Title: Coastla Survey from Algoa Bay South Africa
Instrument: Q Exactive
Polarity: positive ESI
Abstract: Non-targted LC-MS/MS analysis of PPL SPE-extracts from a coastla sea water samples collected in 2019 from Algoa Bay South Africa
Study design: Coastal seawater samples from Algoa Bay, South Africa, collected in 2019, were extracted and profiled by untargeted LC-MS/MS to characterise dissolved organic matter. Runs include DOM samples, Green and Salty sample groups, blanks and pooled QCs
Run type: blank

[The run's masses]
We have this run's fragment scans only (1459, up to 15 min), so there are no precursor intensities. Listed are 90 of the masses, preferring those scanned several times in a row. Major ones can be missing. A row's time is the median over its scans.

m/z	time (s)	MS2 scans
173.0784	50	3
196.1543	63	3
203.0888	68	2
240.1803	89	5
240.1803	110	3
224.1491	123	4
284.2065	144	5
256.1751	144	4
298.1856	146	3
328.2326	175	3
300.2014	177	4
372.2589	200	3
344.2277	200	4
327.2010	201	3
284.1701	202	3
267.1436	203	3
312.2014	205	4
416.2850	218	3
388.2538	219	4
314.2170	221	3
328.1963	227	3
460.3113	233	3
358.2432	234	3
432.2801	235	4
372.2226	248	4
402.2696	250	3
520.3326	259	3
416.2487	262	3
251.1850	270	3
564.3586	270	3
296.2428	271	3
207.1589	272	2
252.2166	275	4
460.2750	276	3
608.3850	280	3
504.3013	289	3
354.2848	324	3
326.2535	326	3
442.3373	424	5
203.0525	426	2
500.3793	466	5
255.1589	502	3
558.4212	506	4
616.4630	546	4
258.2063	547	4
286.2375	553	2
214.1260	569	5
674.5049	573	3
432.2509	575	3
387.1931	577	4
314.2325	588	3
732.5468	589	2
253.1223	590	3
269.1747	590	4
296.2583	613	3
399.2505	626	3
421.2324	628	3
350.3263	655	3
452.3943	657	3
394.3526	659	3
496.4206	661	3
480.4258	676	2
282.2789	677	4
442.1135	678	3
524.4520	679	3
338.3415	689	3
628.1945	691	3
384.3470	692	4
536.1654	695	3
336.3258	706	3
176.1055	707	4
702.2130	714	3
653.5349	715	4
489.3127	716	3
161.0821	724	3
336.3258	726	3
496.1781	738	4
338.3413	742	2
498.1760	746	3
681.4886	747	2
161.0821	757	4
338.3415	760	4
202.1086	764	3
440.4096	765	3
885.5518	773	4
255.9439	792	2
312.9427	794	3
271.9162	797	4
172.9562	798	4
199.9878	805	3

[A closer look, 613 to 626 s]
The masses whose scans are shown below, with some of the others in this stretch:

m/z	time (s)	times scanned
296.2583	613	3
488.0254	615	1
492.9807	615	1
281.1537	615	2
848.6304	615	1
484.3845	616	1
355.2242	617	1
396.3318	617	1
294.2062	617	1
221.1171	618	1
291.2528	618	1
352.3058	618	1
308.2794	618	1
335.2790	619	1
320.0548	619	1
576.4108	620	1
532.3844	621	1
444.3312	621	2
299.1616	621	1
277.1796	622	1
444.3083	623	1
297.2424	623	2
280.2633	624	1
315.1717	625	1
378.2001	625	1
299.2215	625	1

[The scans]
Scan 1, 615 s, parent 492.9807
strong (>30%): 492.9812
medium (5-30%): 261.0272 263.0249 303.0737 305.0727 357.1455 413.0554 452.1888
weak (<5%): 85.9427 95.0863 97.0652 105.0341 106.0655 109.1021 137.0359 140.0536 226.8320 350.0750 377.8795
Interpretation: Fragments with one fitting formula: 106.0655 C7H8N+, 97.0652 C6H9O+.

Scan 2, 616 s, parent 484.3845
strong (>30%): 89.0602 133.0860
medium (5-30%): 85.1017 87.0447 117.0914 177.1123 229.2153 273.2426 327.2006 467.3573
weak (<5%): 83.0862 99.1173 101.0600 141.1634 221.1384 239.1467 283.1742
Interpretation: [M+NH4]+ of C24H50O8; a weak lead is CCCCCCCCCCOCCOCCOCCOCCOCCOCCOCCO or something close to it.
Peak formulas, by exact mass: 85.1017 C6H13+ | 87.0447 C4H7O2+ | 89.0602 C4H9O2+ | 117.0914 C6H13O2+ | 133.0860 C6H13O3+ | 177.1123 C8H17O4+

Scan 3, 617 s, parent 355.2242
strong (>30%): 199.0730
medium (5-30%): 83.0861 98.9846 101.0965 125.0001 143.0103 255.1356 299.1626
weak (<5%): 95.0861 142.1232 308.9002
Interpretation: Ion C16H36O6P+, likely [M+H]+ of C16H35O6P; structure open. Likely class: Organic phosphoric acids and derivatives.
Candidates for C16H35O6P [M+H]+, with the chance of each: CCCCOCCOP(=O)(OCCCC)OCCOCCCC (in silico) 0.22 | not listed 0.78
Peak formulas, by exact mass: 83.0861 C6H11+ | 98.9846 H4O4P+ | 101.0965 C6H13O+ | 125.0001 C2H6O4P+ | 143.0103 C2H8O5P+ | 199.0730 C6H16O5P+ | 255.1356 C10H24O5P+ | 299.1626 C12H28O6P+

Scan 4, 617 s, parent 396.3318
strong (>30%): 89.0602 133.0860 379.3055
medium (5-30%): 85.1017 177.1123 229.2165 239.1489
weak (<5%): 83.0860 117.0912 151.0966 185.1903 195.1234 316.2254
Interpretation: [M+NH4]+ of C20H42O6; a weak lead is 2-[2-[2-[2-(2-decoxyethoxy)ethoxy]ethoxy]ethoxy]ethanol, CCCCCCCCCCOCCOCCOCCOCCOCCO or something close to it.
Peak formulas, by exact mass: 85.1017 C6H13+ | 89.0602 C4H9O2+ | 133.0860 C6H13O3+ | 151.0966 C6H15O4+ | 177.1123 C8H17O4+ | 239.1489 C10H23O6+ | 379.3055 C20H43O6+

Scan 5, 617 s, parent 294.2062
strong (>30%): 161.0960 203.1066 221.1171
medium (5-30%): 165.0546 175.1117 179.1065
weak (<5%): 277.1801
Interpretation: Ion formula C17H28NO3+; adduct and structure open.
Peak formulas, by exact mass: 161.0960 C11H13O+ | 165.0546 C9H9O3+ | 175.1117 C12H15O+ | 179.1065 C11H15O2+ | 221.1171 C13H17O3+

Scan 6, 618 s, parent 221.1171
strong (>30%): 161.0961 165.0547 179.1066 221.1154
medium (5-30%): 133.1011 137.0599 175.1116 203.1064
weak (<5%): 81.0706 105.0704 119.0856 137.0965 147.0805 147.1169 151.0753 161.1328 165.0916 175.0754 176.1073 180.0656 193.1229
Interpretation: Mass differences fit C2H2O to 179.1066, CH2O2 to 175.1116, C4H8 to 165.0547, C2H4O2 to 161.0961. Fragments with one fitting formula: 161.0961 C11H13O+, 133.1011 C10H13+.

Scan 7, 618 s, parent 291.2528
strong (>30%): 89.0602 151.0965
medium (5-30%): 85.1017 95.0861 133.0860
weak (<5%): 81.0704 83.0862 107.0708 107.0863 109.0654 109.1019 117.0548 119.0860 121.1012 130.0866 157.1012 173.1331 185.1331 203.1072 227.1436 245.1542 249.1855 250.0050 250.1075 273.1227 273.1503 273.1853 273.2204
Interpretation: Ion C16H35O4+, likely [M+H]+ of C16H34O4; structure open.
Peak formulas, by exact mass: 83.0862 C6H11+ | 85.1017 C6H13+ | 95.0861 C7H11+ | 107.0708 C4H11O3+ | 117.0548 C5H9O3+ | 151.0965 C6H15O4+

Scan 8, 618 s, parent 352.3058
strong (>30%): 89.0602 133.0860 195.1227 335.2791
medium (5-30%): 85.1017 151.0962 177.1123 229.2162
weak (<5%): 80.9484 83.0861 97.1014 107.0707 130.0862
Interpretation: Ion C18H42NO5+, likely [M+NH4]+ of C18H38O5; structure open.
Candidates for C18H38O5 [M+NH4]+, with the chance of each: 2-[2-[2-(2-decoxyethoxy)ethoxy]ethoxy]ethanol, CCCCCCCCCCOCCOCCOCCOCCO 0.37 | 2-[2-[2-[2-(8-methylnonoxy)ethoxy]ethoxy]ethoxy]ethanol, CC(C)CCCCCCCOCCOCCOCCOCCO 0.05 | not listed 0.58
Peak formulas, by exact mass: 85.1017 C6H13+ | 107.0707 C4H11O3+ | 151.0962 C6H15O4+ | 195.1227 C8H19O5+

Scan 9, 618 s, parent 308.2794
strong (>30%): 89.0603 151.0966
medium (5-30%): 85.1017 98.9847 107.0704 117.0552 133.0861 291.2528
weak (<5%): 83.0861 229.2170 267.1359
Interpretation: Elutes with scan 7, and together they fit one molecule, C16H34O4, as [M+H]+ there and [M+NH4]+ here. [M+NH4]+ of C16H34O4; a weak lead is 2-[2-(2-decoxyethoxy)ethoxy]ethanol, CCCCCCCCCCOCCOCCOCCO or something close to it.
Peak formulas, by exact mass: 85.1017 C6H13+ | 107.0704 C4H11O3+ | 117.0552 C5H9O3+ | 151.0966 C6H15O4+ | 291.2528 C16H35O4+

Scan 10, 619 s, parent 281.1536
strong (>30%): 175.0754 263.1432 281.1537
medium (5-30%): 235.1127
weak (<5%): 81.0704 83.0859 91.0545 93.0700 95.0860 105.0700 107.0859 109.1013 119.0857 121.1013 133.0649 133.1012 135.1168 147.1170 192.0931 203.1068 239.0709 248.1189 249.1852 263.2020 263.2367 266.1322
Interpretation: Ion C19H21O2+, likely [M+H]+ of C19H20O2; structure open.
Peak formulas, by exact mass: 81.0704 C6H9+ | 95.0860 C7H11+ | 119.0857 C9H11+ | 133.0649 C9H9O+ | 175.0754 C11H11O2+ | 235.1127 C17H15O+ | 263.1432 C19H19O+ | 281.1537 precursor

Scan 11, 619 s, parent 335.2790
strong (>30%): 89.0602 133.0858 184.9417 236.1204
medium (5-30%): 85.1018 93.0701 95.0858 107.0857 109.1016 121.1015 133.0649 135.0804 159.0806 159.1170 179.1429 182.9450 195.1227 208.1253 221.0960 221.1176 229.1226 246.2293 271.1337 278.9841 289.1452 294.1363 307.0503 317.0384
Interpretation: Comes out with scan 8, and the two masses fit one molecule, C18H38O5, as [M+NH4]+ there and [M+H]+ here. That would make the ion C18H39O5+.
Candidates for C18H38O5 [M+H]+, with the chance of each: 2-[2-[2-(2-decoxyethoxy)ethoxy]ethoxy]ethanol, CCCCCCCCCCOCCOCCOCCOCCO 0.32 | not listed 0.68
Peak formulas, by exact mass: 85.1018 C6H13+ | 93.0701 C7H9+ | 95.0858 C7H11+ | 107.0857 C8H11+ | 109.1016 C8H13+ | 121.1015 C9H13+ | 135.0804 C9H11O+ | 159.1170 C12H15+ | 179.1429 C12H19O+ | 195.1227 C8H19O5+

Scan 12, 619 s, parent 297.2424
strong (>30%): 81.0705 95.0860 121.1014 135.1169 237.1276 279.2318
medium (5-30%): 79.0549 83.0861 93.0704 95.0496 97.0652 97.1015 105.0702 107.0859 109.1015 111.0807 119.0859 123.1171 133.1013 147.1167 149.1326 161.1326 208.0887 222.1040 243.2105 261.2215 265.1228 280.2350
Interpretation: Ion formula C18H33O3+; adduct and structure open.
Peak formulas, by exact mass: 79.0549 C6H7+ | 81.0705 C6H9+ | 83.0861 C6H11+ | 93.0704 C7H9+ | 95.0496 C6H7O+ | 95.0860 C7H11+ | 97.0652 C6H9O+ | 97.1015 C7H13+ | 105.0702 C8H9+ | 107.0859 C8H11+ | 109.1015 C8H13+ | 111.0807 C7H11O+ | 119.0859 C9H11+ | 121.1014 C9H13+ | 123.1171 C9H15+ | 133.1013 C10H13+ | 135.1169 C10H15+ | 147.1167 C11H15+ | 149.1326 C11H17+ | 161.1326 C12H17+ | 243.2105 C18H27+ | 261.2215 C18H29O+ | 279.2318 C18H31O2+

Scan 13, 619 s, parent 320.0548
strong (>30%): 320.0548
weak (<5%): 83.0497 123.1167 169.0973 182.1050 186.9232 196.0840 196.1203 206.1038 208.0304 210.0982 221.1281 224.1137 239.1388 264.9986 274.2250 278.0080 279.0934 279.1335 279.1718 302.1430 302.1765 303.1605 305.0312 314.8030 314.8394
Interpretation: Mass differences fit C3H6 to 278.0080. Fragments with one fitting formula: 169.0973 C8H13N2O2+, 83.0497 C5H7O+.

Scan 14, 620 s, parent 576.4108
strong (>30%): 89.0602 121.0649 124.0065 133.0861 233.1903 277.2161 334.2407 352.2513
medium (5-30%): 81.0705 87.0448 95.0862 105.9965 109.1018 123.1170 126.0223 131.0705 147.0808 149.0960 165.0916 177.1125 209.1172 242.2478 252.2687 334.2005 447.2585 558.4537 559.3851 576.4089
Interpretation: Mass differences fit NH3 to 559.3851. Fragments with one fitting formula: 165.0916 C10H13O2+, 133.0861 C6H13O3+, 131.0705 C6H11O3+, 123.1170 C9H15+, 121.0649 C8H9O+, 109.1018 C8H13+, 95.0862 C7H11+, 89.0602 C4H9O2+, 81.0705 C6H9+. Often a marker: 133.0861 (polyethylene glycol unit), 89.0602 (polyethylene glycol unit); isomers are possible.

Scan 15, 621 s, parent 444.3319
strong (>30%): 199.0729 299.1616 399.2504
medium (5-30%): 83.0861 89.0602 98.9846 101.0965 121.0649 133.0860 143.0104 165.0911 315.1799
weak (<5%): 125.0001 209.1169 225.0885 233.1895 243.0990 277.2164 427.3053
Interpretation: Ion C24H46NO6+, likely [M+NH4]+ of C24H42O6; structure open. Some main peaks are unassigned, so the spectrum may be mixed.

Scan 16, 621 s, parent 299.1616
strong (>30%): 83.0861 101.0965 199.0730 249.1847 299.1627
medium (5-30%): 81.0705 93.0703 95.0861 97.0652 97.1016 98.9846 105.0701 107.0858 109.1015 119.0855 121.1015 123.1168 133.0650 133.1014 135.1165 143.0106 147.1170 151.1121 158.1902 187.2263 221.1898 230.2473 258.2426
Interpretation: [M+H]+ of C12H27O6P; probably Bis(2-butoxyethyl) hydrogen phosphate, CCCCOCCOP(=O)(O)OCCOCCCC or a near isomer.
Candidates for C12H27O6P [M+H]+, with the chance of each: Bis(2-butoxyethyl) hydrogen phosphate, CCCCOCCOP(=O)(O)OCCOCCCC 0.40 | not listed 0.60
Peak formulas, by exact mass: 81.0705 C6H9+ | 83.0861 C6H11+ | 93.0703 C7H9+ | 95.0861 C7H11+ | 97.0652 C6H9O+ | 97.1016 C7H13+ | 98.9846 H4O4P+ | 101.0965 C6H13O+ | 105.0701 C8H9+ | 107.0858 C8H11+ | 109.1015 C8H13+ | 119.0855 C9H11+ | 121.1015 C9H13+ | 123.1168 C9H15+ | 133.0650 C9H9O+ | 133.1014 C10H13+ | 135.1165 C10H15+ | 143.0106 C2H8O5P+ | 147.1170 C11H15+ | 151.1121 C10H15O+ | 199.0730 C6H16O5P+ | 299.1627 precursor

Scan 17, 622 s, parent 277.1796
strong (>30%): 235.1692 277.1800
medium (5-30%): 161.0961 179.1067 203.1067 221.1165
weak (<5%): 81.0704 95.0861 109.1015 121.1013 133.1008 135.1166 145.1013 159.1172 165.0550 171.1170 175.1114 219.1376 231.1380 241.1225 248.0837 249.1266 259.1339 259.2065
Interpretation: Ion formula C17H25O3+; adduct and structure open.
Candidates for C17H24O3 [M+H]+, with the chance of each: CC(=O)OC=C1C=C(C(C)(C)C)C(=O)C(C(C)(C)C)=C1 0.26 | (3,6-ditert-butyl-2-formylphenyl) acetate, CC(=O)Oc1c(C(C)(C)C)ccc(C(C)(C)C)c1C=O 0.03 | not listed 0.71
Peak formulas, by exact mass: 161.0961 C11H13O+ | 165.0550 C9H9O3+ | 175.1114 C12H15O+ | 179.1067 C11H15O2+ | 203.1067 C13H15O2+ | 235.1692 C15H23O2+ | 277.1800 precursor

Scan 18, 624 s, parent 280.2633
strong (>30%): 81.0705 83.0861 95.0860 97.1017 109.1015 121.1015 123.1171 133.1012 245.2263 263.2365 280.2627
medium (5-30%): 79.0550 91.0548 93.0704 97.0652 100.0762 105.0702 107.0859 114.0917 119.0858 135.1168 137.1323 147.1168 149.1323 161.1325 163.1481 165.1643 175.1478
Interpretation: Likely the lipid FA 18:2 amide (C18H33NO, [M+H]+).
Peak formulas, by exact mass: 79.0550 C6H7+ | 81.0705 C6H9+ | 83.0861 C6H11+ | 91.0548 C7H7+ | 93.0704 C7H9+ | 95.0860 C7H11+ | 97.0652 C6H9O+ | 97.1017 C7H13+ | 100.0762 C5H10NO+ | 105.0702 C8H9+ | 107.0859 C8H11+ | 109.1015 C8H13+ | 114.0917 C6H12NO+ | 119.0858 C9H11+ | 121.1015 C9H13+ | 123.1171 C9H15+ | 133.1012 C10H13+ | 135.1168 C10H15+ | 137.1323 C10H17+ | 147.1168 C11H15+ | 149.1323 C11H17+ | 163.1481 C12H19+ | 165.1643 C12H21+ | 245.2263 C18H29+ | 280.2627 precursor

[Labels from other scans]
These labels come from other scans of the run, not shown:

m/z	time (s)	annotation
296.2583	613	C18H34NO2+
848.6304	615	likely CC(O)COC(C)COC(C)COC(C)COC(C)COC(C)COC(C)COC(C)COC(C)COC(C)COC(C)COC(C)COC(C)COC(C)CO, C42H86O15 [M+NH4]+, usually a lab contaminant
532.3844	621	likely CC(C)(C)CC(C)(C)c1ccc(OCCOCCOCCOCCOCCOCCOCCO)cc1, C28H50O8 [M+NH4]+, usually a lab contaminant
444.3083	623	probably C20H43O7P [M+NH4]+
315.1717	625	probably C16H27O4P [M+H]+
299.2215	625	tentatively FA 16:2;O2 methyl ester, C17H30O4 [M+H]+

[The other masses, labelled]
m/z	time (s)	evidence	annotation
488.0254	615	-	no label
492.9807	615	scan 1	no label
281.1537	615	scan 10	probably C19H20O2 [M+H]+
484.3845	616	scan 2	tentatively CCCCCCCCCCOCCOCCOCCOCCOCCOCCOCCO or an isomer, C24H50O8 [M+NH4]+, usually a lab contaminant
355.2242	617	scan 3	probably C16H35O6P [M+H]+
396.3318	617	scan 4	tentatively 2-[2-[2-[2-(2-decoxyethoxy)ethoxy]ethoxy]ethoxy]ethanol or an isomer, C20H42O6 [M+NH4]+, usually a lab contaminant
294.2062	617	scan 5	C17H28NO3+
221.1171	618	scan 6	no label
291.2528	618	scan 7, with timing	probably [M+H]+ of the molecule that gives 308.2794 (tentatively 2-[2-(2-decoxyethoxy)ethoxy]ethanol or an isomer), usually a lab contaminant
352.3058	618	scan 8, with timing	probably [M+NH4]+ of the molecule that gives 335.2790 (C18H38O5)
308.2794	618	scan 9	tentatively 2-[2-(2-decoxyethoxy)ethoxy]ethanol or an isomer, C16H34O4 [M+NH4]+, usually a lab contaminant
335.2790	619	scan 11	probably C18H38O5 [M+H]+
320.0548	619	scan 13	no label
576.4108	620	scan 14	no label
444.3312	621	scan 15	probably C24H42O6 [M+NH4]+ (the spectrum may be mixed)
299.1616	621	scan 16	likely Bis(2-butoxyethyl) hydrogen phosphate or an isomer, C12H27O6P [M+H]+, usually a lab contaminant
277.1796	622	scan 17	C17H25O3+
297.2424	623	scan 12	C18H33O3+
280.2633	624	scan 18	likely FA 18:2 amide, C18H33NO [M+H]+
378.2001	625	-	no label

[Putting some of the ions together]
- At 618 s, 2 masses probably come from one molecule, tentatively 2-[2-(2-decoxyethoxy)ethoxy]ethanol or an isomer (C16H34O4), usually a lab contaminant: 308.2794 [M+NH4]+ and 291.2528 [M+H]+.
- At 619 s, 2 masses probably come from one molecule, C18H38O5: 335.2790 [M+H]+ and 352.3058 [M+NH4]+.